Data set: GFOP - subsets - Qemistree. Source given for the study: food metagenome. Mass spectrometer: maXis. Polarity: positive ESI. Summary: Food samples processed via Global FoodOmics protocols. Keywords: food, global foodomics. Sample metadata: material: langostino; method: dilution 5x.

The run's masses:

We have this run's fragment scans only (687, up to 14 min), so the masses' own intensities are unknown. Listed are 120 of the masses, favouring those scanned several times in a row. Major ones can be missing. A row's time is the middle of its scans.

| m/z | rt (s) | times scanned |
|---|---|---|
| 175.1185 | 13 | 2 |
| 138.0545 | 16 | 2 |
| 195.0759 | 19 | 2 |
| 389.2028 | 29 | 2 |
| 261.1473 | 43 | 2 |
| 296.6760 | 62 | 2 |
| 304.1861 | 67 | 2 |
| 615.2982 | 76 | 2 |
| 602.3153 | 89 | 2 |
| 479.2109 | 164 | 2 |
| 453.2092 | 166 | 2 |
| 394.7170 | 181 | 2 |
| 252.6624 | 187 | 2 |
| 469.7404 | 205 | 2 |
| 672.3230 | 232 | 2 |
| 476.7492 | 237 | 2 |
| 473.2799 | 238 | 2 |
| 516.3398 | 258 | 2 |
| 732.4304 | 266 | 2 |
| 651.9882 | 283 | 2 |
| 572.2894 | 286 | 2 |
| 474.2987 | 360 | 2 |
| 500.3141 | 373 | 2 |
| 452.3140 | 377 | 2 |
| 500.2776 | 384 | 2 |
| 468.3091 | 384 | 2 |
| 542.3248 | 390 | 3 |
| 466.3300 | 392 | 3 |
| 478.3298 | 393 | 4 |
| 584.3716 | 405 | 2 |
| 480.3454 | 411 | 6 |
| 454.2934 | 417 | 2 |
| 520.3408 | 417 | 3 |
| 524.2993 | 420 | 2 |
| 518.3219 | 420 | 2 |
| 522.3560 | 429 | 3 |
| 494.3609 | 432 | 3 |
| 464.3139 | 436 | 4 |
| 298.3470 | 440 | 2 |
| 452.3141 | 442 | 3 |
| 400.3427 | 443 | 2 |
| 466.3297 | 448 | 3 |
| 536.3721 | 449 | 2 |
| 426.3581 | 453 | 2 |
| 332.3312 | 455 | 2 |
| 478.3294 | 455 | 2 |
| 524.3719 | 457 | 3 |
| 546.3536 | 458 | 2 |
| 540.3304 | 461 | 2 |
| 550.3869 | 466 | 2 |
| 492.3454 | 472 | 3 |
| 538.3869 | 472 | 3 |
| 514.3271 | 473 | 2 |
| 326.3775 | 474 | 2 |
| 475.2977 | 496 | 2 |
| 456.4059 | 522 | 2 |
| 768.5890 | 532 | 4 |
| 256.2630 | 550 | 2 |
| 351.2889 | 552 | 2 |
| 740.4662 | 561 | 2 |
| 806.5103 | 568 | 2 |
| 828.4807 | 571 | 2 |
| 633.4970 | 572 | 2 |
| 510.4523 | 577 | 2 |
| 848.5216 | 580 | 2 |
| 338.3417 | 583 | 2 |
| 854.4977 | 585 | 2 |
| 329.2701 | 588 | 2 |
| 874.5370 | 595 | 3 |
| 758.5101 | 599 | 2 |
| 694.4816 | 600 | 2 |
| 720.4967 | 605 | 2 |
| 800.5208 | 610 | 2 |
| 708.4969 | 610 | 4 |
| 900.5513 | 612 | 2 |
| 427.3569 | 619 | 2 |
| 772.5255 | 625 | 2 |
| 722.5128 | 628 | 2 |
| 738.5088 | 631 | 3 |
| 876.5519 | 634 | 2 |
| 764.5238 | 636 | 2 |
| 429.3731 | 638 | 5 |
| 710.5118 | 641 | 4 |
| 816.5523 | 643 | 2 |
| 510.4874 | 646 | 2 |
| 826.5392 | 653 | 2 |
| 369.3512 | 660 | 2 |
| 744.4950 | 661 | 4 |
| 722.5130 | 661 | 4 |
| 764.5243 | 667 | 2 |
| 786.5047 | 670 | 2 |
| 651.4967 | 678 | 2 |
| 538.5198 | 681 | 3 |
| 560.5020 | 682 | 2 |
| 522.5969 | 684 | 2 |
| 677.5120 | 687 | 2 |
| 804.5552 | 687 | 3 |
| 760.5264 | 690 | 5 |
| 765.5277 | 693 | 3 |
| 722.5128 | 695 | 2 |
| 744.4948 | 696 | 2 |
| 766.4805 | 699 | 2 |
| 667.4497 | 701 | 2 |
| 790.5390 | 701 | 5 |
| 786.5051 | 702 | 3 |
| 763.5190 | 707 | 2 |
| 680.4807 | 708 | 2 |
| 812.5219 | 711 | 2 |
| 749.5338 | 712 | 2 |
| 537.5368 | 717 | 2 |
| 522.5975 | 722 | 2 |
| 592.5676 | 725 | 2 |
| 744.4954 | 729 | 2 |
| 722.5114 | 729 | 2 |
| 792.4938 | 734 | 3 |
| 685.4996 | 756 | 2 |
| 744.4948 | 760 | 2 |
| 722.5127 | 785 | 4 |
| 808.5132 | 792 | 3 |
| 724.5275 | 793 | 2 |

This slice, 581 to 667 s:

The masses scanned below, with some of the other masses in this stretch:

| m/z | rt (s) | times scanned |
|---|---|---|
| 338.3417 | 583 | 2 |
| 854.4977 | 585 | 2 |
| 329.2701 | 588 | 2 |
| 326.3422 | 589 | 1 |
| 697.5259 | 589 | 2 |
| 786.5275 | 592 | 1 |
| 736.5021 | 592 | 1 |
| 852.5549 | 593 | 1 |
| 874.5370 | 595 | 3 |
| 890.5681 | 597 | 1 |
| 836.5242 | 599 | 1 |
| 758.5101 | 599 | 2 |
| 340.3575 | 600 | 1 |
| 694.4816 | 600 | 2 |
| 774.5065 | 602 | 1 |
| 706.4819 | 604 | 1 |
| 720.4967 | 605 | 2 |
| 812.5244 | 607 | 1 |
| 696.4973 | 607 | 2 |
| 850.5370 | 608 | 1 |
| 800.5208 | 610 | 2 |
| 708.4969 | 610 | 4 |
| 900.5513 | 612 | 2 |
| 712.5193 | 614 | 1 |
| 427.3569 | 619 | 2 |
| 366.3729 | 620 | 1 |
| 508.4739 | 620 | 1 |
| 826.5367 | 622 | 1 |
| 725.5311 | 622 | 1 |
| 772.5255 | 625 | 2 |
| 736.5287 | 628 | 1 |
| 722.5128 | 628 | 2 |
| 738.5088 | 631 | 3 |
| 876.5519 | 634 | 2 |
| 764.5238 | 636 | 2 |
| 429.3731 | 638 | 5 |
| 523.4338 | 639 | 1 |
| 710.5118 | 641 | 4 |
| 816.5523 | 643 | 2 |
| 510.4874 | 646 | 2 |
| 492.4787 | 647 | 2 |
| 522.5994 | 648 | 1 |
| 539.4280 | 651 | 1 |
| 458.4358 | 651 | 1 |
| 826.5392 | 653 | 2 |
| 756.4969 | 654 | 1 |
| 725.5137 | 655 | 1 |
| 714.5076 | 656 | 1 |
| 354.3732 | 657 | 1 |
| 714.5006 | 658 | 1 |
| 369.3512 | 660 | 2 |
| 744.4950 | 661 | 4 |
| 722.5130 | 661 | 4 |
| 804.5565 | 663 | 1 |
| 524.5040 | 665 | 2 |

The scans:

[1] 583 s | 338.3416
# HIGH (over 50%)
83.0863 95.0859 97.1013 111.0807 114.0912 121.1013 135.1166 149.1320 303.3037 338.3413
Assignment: C22H44NO+; most likely C22H43NO as [M+H]+. No structure assigned. (p = 0.97). Class: Fatty Acyls.
Assigned peaks: m/z 83.0863 C6H11+; m/z 95.0859 C7H11+; m/z 97.1013 C7H13+; m/z 111.0807 C7H11O+; m/z 114.0912 C6H12NO+; m/z 121.1013 C9H13+; m/z 135.1166 C10H15+; m/z 149.1320 C11H17+; m/z 303.3037 C22H39+ loss of H2O + NH3; m/z 338.3413 precursor

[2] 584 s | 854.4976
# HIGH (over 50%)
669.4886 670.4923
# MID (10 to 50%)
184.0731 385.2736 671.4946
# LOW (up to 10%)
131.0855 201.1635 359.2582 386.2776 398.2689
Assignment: Fragments are those of a phosphatidylserine. Mass fits PS 42:11, C48H72NO10P, as [M+H]+.
Assigned peaks: m/z 131.0855 C10H11+; m/z 201.1635 C15H21+; m/z 359.2582 C23H35O3+; m/z 385.2736 C25H37O3+; m/z 398.2689 C25H36NO3+; m/z 669.4886 C45H65O4+

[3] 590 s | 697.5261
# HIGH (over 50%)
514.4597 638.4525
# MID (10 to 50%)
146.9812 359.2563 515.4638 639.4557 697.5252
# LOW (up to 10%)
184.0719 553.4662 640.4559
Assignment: Lipid SM 32:1;O2 (C37H75N2O6P, [M+Na]+); chains and positions are not fixed. (p = 0.94).
Assigned peaks: m/z 146.9812 C2H5NaO4P+; m/z 638.4525 C34H66NNaO6P+ loss of C3H9N; m/z 697.5252 precursor

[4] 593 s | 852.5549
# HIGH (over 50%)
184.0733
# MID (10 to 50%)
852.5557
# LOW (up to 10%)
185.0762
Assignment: phosphatidylcholine; PC 42:11; C50H78NO8P; [M+H]+.

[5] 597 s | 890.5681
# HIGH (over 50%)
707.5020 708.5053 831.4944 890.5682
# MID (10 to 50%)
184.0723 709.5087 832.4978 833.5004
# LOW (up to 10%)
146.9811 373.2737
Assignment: Formula only (level 4): C44H87NO11P2, [M+Na]+.
Assigned peaks: m/z 146.9811 C2H5NaO4P+; m/z 373.2737 C24H37O3+; m/z 831.4944 C41H78NaO11P2+ loss of C3H9N; m/z 890.5682 precursor

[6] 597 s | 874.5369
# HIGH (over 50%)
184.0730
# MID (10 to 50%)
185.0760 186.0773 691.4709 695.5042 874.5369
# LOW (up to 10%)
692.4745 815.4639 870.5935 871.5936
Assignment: Comes out with scan 4, and the two masses fit one molecule, C50H78NO8P, as [M+H]+ there and [M+Na]+ here. That would make the ion C50H78NNaO8P+.
Assigned peaks: m/z 815.4639 C47H69NaO8P+ loss of C3H9N; m/z 874.5369 precursor

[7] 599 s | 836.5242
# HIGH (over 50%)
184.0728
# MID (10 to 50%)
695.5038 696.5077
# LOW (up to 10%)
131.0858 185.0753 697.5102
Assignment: Best ion formula, uncertain: C49H75NO8P+. (p = 0.59). Class: Glycerophospholipids.
Assigned peaks: m/z 131.0858 C10H11+; m/z 695.5038 C47H67O4+

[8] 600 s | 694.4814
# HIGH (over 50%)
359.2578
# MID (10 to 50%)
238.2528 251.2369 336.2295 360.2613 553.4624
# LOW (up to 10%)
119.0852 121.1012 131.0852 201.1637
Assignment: Lipid PE O-34:6 (C39H68NO7P, [M+H]+); chains and positions are not fixed. (p = 0.96).
Assigned peaks: m/z 119.0852 C9H11+; m/z 121.1012 C9H13+; m/z 131.0852 C10H11+; m/z 201.1637 C15H21+; m/z 238.2528 C16H32N+; m/z 251.2369 C17H31O+; m/z 336.2295 C16H35NO4P+; m/z 359.2578 C23H35O3+; m/z 553.4624 C37H61O3+

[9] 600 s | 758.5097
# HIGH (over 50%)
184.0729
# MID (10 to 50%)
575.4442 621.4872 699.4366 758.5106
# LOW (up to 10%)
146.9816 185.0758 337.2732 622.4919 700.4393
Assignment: Ion formula C42H74NNaO7P+; adduct and structure open. (p = 0.93).
Assigned peaks: m/z 146.9816 C2H5NaO4P+; m/z 337.2732 C21H37O3+; m/z 699.4366 C39H65NaO7P+ loss of C3H9N; m/z 758.5106 precursor

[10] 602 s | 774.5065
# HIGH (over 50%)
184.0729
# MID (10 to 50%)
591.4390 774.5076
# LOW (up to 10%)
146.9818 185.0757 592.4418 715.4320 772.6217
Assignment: Best ion formula, uncertain: C42H74NNaO8P+. (p = 0.89). Class: Glycerophospholipids. A better scan would help confirm this.
Assigned peaks: m/z 146.9818 C2H5NaO4P+; m/z 715.4320 C39H65NaO8P+ loss of C3H9N; m/z 774.5076 precursor

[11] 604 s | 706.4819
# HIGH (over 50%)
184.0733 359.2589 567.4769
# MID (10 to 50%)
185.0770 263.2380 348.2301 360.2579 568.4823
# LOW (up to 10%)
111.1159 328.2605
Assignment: Best ion formula, uncertain: C40H69NO7P+. (p = 0.84). Class: Glycerophospholipids.
Assigned peaks: m/z 111.1159 C8H15+; m/z 263.2380 C18H31O+; m/z 348.2301 C17H35NO4P+; m/z 359.2589 C23H35O3+; m/z 567.4769 C38H63O3+

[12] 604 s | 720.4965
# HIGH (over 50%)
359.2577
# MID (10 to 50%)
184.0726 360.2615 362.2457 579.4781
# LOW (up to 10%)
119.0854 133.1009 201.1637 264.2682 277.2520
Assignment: Ion formula C41H71NO7P+; adduct and structure open. (p = 0.98). Class: Glycerophospholipids.
Assigned peaks: m/z 119.0854 C9H11+; m/z 133.1009 C10H13+; m/z 201.1637 C15H21+; m/z 264.2682 C18H34N+; m/z 277.2520 C19H33O+; m/z 359.2577 C23H35O3+; m/z 362.2457 C18H37NO4P+; m/z 579.4781 C39H63O3+

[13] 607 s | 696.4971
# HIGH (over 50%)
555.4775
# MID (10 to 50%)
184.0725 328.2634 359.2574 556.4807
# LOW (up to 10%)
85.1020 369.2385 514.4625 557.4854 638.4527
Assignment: Ion formula C39H71NO7P+; adduct and structure open. (p = 0.97). Class: Glycerophospholipids.
Assigned peaks: m/z 85.1020 C6H13+; m/z 328.2634 C22H34NO+; m/z 359.2574 C23H35O3+; m/z 369.2385 C17H38O6P+; m/z 514.4625 C34H60NO2+; m/z 555.4775 C37H63O3+; m/z 638.4527 C36H65NO6P+ loss of C3H6O

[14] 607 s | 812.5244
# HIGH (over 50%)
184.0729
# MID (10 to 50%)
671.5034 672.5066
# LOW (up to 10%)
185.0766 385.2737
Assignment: Ion formula C47H75NO8P+; adduct and structure open. (p = 0.97). Class: Glycerophospholipids.
Assigned peaks: m/z 385.2737 C25H37O3+; m/z 671.5034 C45H67O4+

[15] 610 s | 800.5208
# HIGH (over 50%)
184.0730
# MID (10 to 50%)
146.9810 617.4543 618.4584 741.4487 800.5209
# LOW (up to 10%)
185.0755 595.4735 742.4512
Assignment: Ion formula C44H76NNaO8P+; adduct and structure open. (p = 0.98). Class: Glycerophospholipids.
Assigned peaks: m/z 146.9810 C2H5NaO4P+; m/z 595.4735 C39H63O4+; m/z 741.4487 C41H67NaO8P+ loss of C3H9N; m/z 800.5209 precursor

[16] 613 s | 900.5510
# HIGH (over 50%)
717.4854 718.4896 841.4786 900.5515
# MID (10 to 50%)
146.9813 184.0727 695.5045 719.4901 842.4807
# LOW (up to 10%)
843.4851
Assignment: Probably PC 44:12, C52H80NO8P, as [M+Na]+. (p = 0.85).
Assigned peaks: m/z 146.9813 C2H5NaO4P+; m/z 695.5045 C47H67O4+; m/z 841.4786 C49H71NaO8P+ loss of C3H9N; m/z 900.5515 precursor

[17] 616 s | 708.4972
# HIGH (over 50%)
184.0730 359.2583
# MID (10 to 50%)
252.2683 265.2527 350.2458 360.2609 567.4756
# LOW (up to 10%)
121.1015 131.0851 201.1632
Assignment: Ion formula C40H71NO7P+; adduct and structure open. (p = 0.99). Class: Glycerophospholipids.
Assigned peaks: m/z 121.1015 C9H13+; m/z 131.0851 C10H11+; m/z 201.1632 C15H21+; m/z 252.2683 C17H34N+; m/z 265.2527 C18H33O+; m/z 350.2458 C17H37NO4P+; m/z 359.2583 C23H35O3+

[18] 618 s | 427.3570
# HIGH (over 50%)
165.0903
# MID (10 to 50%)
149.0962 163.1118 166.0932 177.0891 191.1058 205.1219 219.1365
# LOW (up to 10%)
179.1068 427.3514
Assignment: Ion formula C29H47O2+; adduct and structure open. (p = 0.94). Class: Prenol lipids.
Ranked candidates for C29H46O2 [M+H]+: CC(C)=CCCC(C)=CCCC(C)CCCC1(C)CCc2c(C)c(O)c(C)c(C)c2O1 0.48; other 0.52
Assigned peaks: m/z 149.0962 C10H13O+; m/z 163.1118 C11H15O+; m/z 165.0903 C10H13O2+; m/z 179.1068 C11H15O2+; m/z 191.1058 C12H15O2+; m/z 205.1219 C13H17O2+

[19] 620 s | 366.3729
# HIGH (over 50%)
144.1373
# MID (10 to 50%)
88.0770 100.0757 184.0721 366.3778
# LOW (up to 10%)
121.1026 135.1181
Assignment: Probably FA 24:1 amide, C24H47NO, as [M+H]+. A better scan would help confirm this. (p = 0.73).
Assigned peaks: m/z 100.0757 C5H10NO+; m/z 144.1373 C8H18NO+

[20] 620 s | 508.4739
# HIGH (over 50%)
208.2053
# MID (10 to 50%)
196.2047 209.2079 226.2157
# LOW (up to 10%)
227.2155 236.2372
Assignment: Tentatively the lipid Cer 32:2;O2 (C32H61NO3, [M+H]+). (p = 0.59).
Assigned peaks: m/z 208.2053 C14H26N+; m/z 226.2157 C14H28NO+; m/z 236.2372 C16H30N+

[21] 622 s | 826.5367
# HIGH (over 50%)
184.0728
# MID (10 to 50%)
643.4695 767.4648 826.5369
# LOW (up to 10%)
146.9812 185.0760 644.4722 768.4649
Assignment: Ion formula C46H78NNaO8P+; adduct and structure open. (p = 0.96). Class: Glycerophospholipids. Another ion of the same compound would help confirm this.
Assigned peaks: m/z 146.9812 C2H5NaO4P+; m/z 767.4648 C43H69NaO8P+ loss of C3H9N; m/z 826.5369 precursor

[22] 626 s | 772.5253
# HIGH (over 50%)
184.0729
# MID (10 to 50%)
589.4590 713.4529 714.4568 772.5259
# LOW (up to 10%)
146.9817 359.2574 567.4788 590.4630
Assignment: Best ion formula, uncertain: C43H76NNaO7P+. (p = 0.77). Class: Glycerophospholipids.
Assigned peaks: m/z 146.9817 C2H5NaO4P+; m/z 359.2574 C23H35O3+; m/z 567.4788 C38H63O3+; m/z 713.4529 C40H67NaO7P+ loss of C3H9N; m/z 772.5259 precursor

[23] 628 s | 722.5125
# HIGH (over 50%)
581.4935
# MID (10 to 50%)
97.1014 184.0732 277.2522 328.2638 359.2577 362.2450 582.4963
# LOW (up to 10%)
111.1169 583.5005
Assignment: Ion formula C41H73NO7P+; adduct and structure open. (p = 0.99). Class: Glycerophospholipids.
Assigned peaks: m/z 97.1014 C7H13+; m/z 111.1169 C8H15+; m/z 277.2522 C19H33O+; m/z 328.2638 C22H34NO+; m/z 359.2577 C23H35O3+; m/z 362.2450 C18H37NO4P+; m/z 581.4935 C39H65O3+

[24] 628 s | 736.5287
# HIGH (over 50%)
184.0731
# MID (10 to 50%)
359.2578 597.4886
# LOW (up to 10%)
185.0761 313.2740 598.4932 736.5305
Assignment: ether phosphatidylcholine; PC O-34:6; C42H74NO7P; [M+H]+.
Assigned peaks: m/z 313.2740 C19H37O3+; m/z 359.2578 C23H35O3+; m/z 597.4886 C39H65O4+; m/z 736.5305 precursor

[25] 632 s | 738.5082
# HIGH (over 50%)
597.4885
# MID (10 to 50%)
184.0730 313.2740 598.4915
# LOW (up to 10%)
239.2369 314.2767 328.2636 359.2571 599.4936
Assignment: Ion formula C41H73NO8P+; adduct and structure open. (p = 1.00). Class: Glycerophospholipids.
Assigned peaks: m/z 239.2369 C16H31O+; m/z 313.2740 C19H37O3+; m/z 328.2636 C22H34NO+; m/z 359.2571 C23H35O3+; m/z 597.4885 C39H65O4+

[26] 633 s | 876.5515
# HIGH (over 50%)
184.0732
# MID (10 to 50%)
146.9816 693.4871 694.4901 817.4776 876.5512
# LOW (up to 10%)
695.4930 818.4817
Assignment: Ion formula C50H80NNaO8P+; adduct and structure open. (p = 0.95). Class: Glycerophospholipids.
Assigned peaks: m/z 146.9816 C2H5NaO4P+; m/z 817.4776 C47H71NaO8P+ loss of C3H9N; m/z 876.5512 precursor

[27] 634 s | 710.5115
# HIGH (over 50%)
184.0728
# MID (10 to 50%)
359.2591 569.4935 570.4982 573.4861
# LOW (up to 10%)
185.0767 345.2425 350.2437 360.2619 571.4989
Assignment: Ion formula C40H73NO7P+; adduct and structure open. (p = 0.92). Class: Glycerophospholipids.
Assigned peaks: m/z 345.2425 C22H33O3+; m/z 350.2437 C17H37NO4P+; m/z 359.2591 C23H35O3+; m/z 569.4935 C38H65O3+; m/z 573.4861 C37H65O4+

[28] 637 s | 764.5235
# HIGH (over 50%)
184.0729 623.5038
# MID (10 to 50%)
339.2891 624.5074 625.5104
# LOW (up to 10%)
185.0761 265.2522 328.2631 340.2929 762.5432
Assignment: Ion formula C43H75NO8P+; adduct and structure open. (p = 0.99). Class: Glycerophospholipids.
Assigned peaks: m/z 265.2522 C18H33O+; m/z 328.2631 C22H34NO+; m/z 339.2891 C21H39O3+; m/z 623.5038 C41H67O4+

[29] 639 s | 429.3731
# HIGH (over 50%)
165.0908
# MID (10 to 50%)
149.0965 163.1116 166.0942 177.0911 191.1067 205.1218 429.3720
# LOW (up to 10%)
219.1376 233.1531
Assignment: C29H49O2+; most likely C29H48O2 as [M+H]+. No structure assigned. (p = 0.73). Class: Prenol lipids.
Assigned peaks: m/z 149.0965 C10H13O+; m/z 163.1116 C11H15O+; m/z 165.0908 C10H13O2+; m/z 177.0911 C11H13O2+; m/z 191.1067 C12H15O2+; m/z 205.1218 C13H17O2+; m/z 219.1376 C14H19O2+; m/z 233.1531 C15H21O2+; m/z 429.3720 precursor

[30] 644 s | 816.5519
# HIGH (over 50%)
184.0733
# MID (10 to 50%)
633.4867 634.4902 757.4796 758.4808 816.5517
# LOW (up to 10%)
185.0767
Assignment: Best ion formula, uncertain: C47H79NO8P+.
Assigned peaks: m/z 757.4796 C44H70O8P+ loss of C3H9N; m/z 816.5517 precursor

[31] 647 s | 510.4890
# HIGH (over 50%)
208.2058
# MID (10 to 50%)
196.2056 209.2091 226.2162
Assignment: Probably Cer 32:1;O2, C32H63NO3, as [M+H]+. (p = 0.75).
Assigned peaks: m/z 196.2056 C13H26N+; m/z 208.2058 C14H26N+; m/z 226.2162 C14H28NO+

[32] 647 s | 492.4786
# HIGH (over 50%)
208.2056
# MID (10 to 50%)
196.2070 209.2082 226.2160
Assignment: Elutes with scan 31, and the two masses fit one molecule, C32H63NO3, as [M+H]+ there and [M+H-H2O]+ here. Probably Cer 32:1;O2, C32H63NO3, as [M+H-H2O]+. (p = 0.75).
Assigned peaks: m/z 208.2056 C14H26N+; m/z 226.2160 C14H28NO+

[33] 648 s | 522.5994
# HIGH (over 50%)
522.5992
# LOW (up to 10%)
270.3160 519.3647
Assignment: Ion formula C36H76N+; adduct and structure open. A better scan would help confirm this.

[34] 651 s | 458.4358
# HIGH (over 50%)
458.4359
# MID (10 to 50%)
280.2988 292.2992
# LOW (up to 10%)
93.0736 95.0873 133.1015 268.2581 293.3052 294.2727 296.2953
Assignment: Ion formula C31H56NO+; adduct and structure open. (p = 0.92).
Ranked candidates for C31H55NO [M+H]+: CC(C)CCCC(C)C1CCC2C3CCC4C(C)C5(CCC4(C)C3CCC12C)NC(C)CO5 0.04; CC(C)CCCC(C)C1CCC2C3CCC4CC(N5CCOCC5)CCC4(C)C3CCC12C 0.03; CC(CCCC(C)C1CCC2C3CC=C4CC(O)CCC4(C)C3CCC12C)CCCN(C)C 0.03; other 0.90
Assigned peaks: m/z 133.1015 C10H13+; m/z 280.2988 C19H38N+; m/z 292.2992 C20H38N+; m/z 296.2953 C19H38NO+; m/z 458.4359 precursor

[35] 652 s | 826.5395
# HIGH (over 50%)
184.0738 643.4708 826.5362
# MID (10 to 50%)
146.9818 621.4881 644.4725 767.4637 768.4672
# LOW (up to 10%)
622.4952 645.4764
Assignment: Best ion formula, uncertain: C46H78NNaO8P+. Another ion of the same compound would help confirm this. (p = 0.75).
Assigned peaks: m/z 146.9818 C2H5NaO4P+; m/z 767.4637 C43H69NaO8P+ loss of C3H9N; m/z 768.4672 C43H70NaO8P+•; m/z 826.5362 precursor

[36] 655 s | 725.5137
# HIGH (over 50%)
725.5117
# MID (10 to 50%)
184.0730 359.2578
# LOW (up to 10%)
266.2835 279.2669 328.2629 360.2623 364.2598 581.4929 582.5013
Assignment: No confident match or formula.

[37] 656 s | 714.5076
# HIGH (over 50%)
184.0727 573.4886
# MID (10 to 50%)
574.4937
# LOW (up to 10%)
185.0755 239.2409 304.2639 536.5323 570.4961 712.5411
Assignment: Ion formula C39H73NO8P+; adduct and structure open. (p = 1.00). Class: Glycerophospholipids.
Assigned peaks: m/z 304.2639 C20H34NO+; m/z 573.4886 C37H65O4+

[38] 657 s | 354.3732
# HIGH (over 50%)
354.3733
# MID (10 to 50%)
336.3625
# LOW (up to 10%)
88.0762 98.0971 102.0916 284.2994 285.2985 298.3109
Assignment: C23H48NO+; most likely C23H47NO as [M+H]+. No structure assigned. (p = 0.92).
Assigned peaks: m/z 88.0762 C4H10NO+; m/z 98.0971 C6H12N+; m/z 102.0916 C5H12NO+; m/z 298.3109 C19H40NO+ loss of C4H8; m/z 336.3625 C23H46N+ loss of H2O; m/z 354.3733 precursor

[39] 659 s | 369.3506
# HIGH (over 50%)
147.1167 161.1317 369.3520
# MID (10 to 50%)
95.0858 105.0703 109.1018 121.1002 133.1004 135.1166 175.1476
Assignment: Ion formula C27H45+; adduct and structure open. (p = 1.00). Class: Steroids and steroid derivatives.
Assigned peaks: m/z 95.0858 C7H11+; m/z 105.0703 C8H9+; m/z 109.1018 C8H13+; m/z 121.1002 C9H13+; m/z 133.1004 C10H13+; m/z 135.1166 C10H15+; m/z 147.1167 C11H15+; m/z 161.1317 C12H17+; m/z 175.1476 C13H19+; m/z 369.3520 precursor

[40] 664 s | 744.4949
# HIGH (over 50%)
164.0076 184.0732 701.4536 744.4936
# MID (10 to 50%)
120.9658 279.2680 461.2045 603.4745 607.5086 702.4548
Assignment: Ion formula C41H72NNaO7P+; adduct and structure open. (p = 0.98). Class: Glycerophospholipids.
Assigned peaks: m/z 164.0076 C2H8NNaO4P+; m/z 279.2680 C19H35O+; m/z 461.2045 C23H35NaO6P+; m/z 603.4745 C39H64NaO3+; m/z 701.4536 C39H67NaO7P+ loss of C2H5N; m/z 744.4936 precursor

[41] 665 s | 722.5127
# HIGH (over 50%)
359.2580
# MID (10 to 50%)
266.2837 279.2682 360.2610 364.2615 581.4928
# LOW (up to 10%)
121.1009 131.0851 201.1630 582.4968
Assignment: C41H73NO7P+; most likely C41H72NO7P as [M+H]+. No structure assigned. (p = 1.00). Class: Glycerophospholipids.
Assigned peaks: m/z 121.1009 C9H13+; m/z 131.0851 C10H11+; m/z 201.1630 C15H21+; m/z 266.2837 C18H36N+; m/z 279.2682 C19H35O+; m/z 359.2580 C23H35O3+; m/z 364.2615 C18H39NO4P+; m/z 581.4928 C39H65O3+

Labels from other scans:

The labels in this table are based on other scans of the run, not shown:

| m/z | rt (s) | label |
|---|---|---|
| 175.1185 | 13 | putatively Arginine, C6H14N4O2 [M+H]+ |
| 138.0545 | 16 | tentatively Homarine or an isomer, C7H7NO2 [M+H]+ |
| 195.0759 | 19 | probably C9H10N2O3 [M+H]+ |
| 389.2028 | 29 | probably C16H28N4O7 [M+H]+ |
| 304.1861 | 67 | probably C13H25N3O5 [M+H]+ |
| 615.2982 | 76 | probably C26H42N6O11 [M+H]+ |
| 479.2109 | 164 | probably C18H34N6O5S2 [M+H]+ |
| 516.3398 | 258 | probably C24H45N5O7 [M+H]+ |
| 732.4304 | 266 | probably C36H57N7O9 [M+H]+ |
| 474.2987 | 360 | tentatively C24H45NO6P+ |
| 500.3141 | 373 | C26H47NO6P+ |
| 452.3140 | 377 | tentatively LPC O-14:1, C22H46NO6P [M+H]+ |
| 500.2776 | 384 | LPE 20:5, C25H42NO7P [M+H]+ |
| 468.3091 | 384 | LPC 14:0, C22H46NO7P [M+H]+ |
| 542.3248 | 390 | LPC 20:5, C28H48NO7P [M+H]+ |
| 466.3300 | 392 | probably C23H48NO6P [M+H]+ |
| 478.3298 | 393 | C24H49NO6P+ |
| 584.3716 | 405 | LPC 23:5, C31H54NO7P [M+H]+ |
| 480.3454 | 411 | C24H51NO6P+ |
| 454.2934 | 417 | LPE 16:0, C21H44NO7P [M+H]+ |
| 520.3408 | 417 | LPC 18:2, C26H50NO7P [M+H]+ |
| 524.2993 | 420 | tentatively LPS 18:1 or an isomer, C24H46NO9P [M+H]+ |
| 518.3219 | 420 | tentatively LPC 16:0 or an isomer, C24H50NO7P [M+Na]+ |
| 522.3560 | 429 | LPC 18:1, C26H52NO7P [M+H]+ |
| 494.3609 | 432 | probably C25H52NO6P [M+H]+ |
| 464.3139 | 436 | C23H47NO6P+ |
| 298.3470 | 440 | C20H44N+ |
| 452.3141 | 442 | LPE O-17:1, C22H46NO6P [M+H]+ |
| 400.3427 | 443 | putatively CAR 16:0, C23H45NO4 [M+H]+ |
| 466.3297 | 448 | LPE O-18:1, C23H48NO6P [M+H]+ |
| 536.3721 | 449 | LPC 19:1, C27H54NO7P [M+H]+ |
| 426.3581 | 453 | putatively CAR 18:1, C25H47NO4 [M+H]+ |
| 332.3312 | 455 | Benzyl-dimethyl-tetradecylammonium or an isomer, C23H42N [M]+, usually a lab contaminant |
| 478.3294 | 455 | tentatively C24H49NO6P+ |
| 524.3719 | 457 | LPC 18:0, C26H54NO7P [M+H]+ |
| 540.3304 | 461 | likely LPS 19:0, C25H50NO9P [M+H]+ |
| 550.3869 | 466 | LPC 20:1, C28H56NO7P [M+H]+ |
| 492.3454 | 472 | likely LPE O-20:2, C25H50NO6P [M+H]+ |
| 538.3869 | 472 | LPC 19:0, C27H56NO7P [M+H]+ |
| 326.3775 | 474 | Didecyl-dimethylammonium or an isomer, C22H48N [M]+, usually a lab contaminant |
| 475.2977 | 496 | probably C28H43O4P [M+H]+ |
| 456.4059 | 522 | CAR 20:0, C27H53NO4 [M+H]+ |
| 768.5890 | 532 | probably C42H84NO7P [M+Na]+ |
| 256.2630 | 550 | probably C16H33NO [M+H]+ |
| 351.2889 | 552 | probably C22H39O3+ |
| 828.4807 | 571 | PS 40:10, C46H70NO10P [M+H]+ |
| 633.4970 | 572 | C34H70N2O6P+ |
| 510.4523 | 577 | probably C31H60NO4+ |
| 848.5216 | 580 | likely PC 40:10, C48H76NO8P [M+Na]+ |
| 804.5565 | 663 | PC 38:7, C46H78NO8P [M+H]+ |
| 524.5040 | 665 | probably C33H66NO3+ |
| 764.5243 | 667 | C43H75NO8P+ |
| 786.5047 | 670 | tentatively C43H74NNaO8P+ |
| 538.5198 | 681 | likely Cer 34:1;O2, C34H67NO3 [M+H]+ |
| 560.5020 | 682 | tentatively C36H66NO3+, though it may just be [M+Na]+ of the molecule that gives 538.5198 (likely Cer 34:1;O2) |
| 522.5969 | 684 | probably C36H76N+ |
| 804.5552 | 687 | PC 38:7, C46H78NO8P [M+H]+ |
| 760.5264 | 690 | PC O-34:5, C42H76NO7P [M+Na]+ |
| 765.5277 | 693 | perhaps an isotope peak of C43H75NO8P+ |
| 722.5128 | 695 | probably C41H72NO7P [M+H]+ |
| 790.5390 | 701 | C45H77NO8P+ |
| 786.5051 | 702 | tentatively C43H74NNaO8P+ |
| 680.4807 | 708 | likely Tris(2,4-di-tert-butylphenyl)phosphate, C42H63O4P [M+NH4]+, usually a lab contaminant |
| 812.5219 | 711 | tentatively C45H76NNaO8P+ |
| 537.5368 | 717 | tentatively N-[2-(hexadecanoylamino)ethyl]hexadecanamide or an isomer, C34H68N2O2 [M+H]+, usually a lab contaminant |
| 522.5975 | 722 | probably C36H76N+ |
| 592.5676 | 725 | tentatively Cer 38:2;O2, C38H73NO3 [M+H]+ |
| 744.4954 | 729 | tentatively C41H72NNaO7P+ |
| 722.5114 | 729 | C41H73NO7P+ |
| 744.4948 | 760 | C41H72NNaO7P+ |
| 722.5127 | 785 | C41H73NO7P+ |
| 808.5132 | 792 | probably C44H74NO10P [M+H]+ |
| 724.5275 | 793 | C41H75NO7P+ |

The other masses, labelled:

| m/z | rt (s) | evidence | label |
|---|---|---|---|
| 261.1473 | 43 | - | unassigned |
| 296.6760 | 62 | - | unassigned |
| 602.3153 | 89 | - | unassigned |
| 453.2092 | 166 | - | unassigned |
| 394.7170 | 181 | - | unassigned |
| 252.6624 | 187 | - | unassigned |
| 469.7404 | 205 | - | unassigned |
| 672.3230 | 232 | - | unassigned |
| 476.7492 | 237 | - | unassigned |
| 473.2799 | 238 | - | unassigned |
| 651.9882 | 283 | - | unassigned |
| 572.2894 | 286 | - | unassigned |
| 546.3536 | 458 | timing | probably [M+Na]+ of the molecule that gives 524.3719 (LPC 18:0) |
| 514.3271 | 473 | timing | probably [M+Na]+ of the molecule that gives 492.3454 (likely LPE O-20:2) |
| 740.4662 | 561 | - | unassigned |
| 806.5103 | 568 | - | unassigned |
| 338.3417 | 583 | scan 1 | probably C22H43NO [M+H]+ |
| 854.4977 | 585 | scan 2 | PS 42:11, C48H72NO10P [M+H]+ |
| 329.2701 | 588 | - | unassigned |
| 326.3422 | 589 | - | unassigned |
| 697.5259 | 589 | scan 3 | SM 32:1;O2, C37H75N2O6P [M+Na]+ |
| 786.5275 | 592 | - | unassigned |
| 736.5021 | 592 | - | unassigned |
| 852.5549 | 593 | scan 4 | PC 42:11, C50H78NO8P [M+H]+ |
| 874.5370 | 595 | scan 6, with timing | probably [M+Na]+ of the molecule that gives 852.5549 (PC 42:11) |
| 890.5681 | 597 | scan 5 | probably C44H87NO11P2 [M+Na]+ |
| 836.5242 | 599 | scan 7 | tentatively C49H75NO8P+ |
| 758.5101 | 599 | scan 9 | C42H74NNaO7P+ |
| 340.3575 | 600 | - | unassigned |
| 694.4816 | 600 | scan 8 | PE O-34:6, C39H68NO7P [M+H]+ |
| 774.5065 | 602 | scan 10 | tentatively C42H74NNaO8P+ |
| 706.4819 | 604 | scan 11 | tentatively C40H69NO7P+ |
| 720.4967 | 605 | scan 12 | C41H71NO7P+ |
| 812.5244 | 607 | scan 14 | C47H75NO8P+ |
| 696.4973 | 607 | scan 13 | C39H71NO7P+ |
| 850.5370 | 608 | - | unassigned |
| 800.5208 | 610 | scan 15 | C44H76NNaO8P+ |
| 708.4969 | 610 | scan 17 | C40H71NO7P+ |
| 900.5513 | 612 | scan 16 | likely PC 44:12, C52H80NO8P [M+Na]+ |
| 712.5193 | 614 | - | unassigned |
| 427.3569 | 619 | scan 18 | C29H47O2+ |
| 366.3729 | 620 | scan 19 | likely FA 24:1 amide, C24H47NO [M+H]+, usually a lab contaminant |
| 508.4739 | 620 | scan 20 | tentatively Cer 32:2;O2, C32H61NO3 [M+H]+ |
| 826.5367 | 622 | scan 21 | probably C46H78NNaO8P+ |
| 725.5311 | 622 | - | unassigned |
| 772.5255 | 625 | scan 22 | tentatively C43H76NNaO7P+ |
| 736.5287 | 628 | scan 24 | PC O-34:6, C42H74NO7P [M+H]+ |
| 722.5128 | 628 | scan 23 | C41H73NO7P+ |
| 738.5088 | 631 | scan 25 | C41H73NO8P+ |
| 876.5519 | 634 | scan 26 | C50H80NNaO8P+ |
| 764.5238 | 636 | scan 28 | C43H75NO8P+ |
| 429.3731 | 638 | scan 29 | probably C29H48O2 [M+H]+ |
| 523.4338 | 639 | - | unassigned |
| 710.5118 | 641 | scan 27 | C40H73NO7P+ |
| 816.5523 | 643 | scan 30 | tentatively C47H79NO8P+ |
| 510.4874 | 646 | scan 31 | likely Cer 32:1;O2, C32H63NO3 [M+H]+ |
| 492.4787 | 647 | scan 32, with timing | probably [M+H-H2O]+ of the molecule that gives 510.4874 (likely Cer 32:1;O2) |
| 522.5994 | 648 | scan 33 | probably C36H76N+ |
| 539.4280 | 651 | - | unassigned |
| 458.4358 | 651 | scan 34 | C31H56NO+ |
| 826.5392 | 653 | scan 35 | tentatively C46H78NNaO8P+ |
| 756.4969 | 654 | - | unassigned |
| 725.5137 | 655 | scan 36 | unassigned |
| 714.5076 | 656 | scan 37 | C39H73NO8P+ |
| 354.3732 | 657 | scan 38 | probably C23H47NO [M+H]+ |
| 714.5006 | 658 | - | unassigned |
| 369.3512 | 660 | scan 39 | C27H45+ |
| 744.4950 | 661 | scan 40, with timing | probably [M+Na]+ of the molecule that gives 722.5130 (C41H72NO7P) |
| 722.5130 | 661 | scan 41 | probably C41H72NO7P [M+H]+ |
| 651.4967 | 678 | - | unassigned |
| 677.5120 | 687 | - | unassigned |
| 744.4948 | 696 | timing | probably [M+Na]+ of the molecule that gives 722.5128 (C41H72NO7P) |
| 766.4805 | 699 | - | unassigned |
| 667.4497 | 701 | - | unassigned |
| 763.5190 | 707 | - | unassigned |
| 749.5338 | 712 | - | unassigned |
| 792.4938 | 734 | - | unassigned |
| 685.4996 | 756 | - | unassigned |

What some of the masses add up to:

- At 457 s, 2 masses probably come from one molecule, LPC 18:0 (C26H54NO7P): 524.3719 [M+H]+ and 546.3536 [M+Na]+.
- At 472 s, 2 masses probably come from one molecule, likely LPE O-20:2 (C25H50NO6P): 492.3454 [M+H]+ and 514.3271 [M+Na]+.
- At 593 s, 2 masses probably come from one molecule, PC 42:11 (C50H78NO8P): 852.5549 [M+H]+ and 874.5370 [M+Na]+.
- At 646 s, 2 masses probably come from one molecule, likely Cer 32:1;O2 (C32H63NO3): 510.4874 [M+H]+ and 492.4787 [M+H-H2O]+.
- At 661 s, 2 masses probably come from one molecule, C41H72NO7P: 722.5130 [M+H]+ and 744.4950 [M+Na]+.
- At 695 s, 2 masses probably come from one molecule, C41H72NO7P: 722.5128 [M+H]+ and 744.4948 [M+Na]+.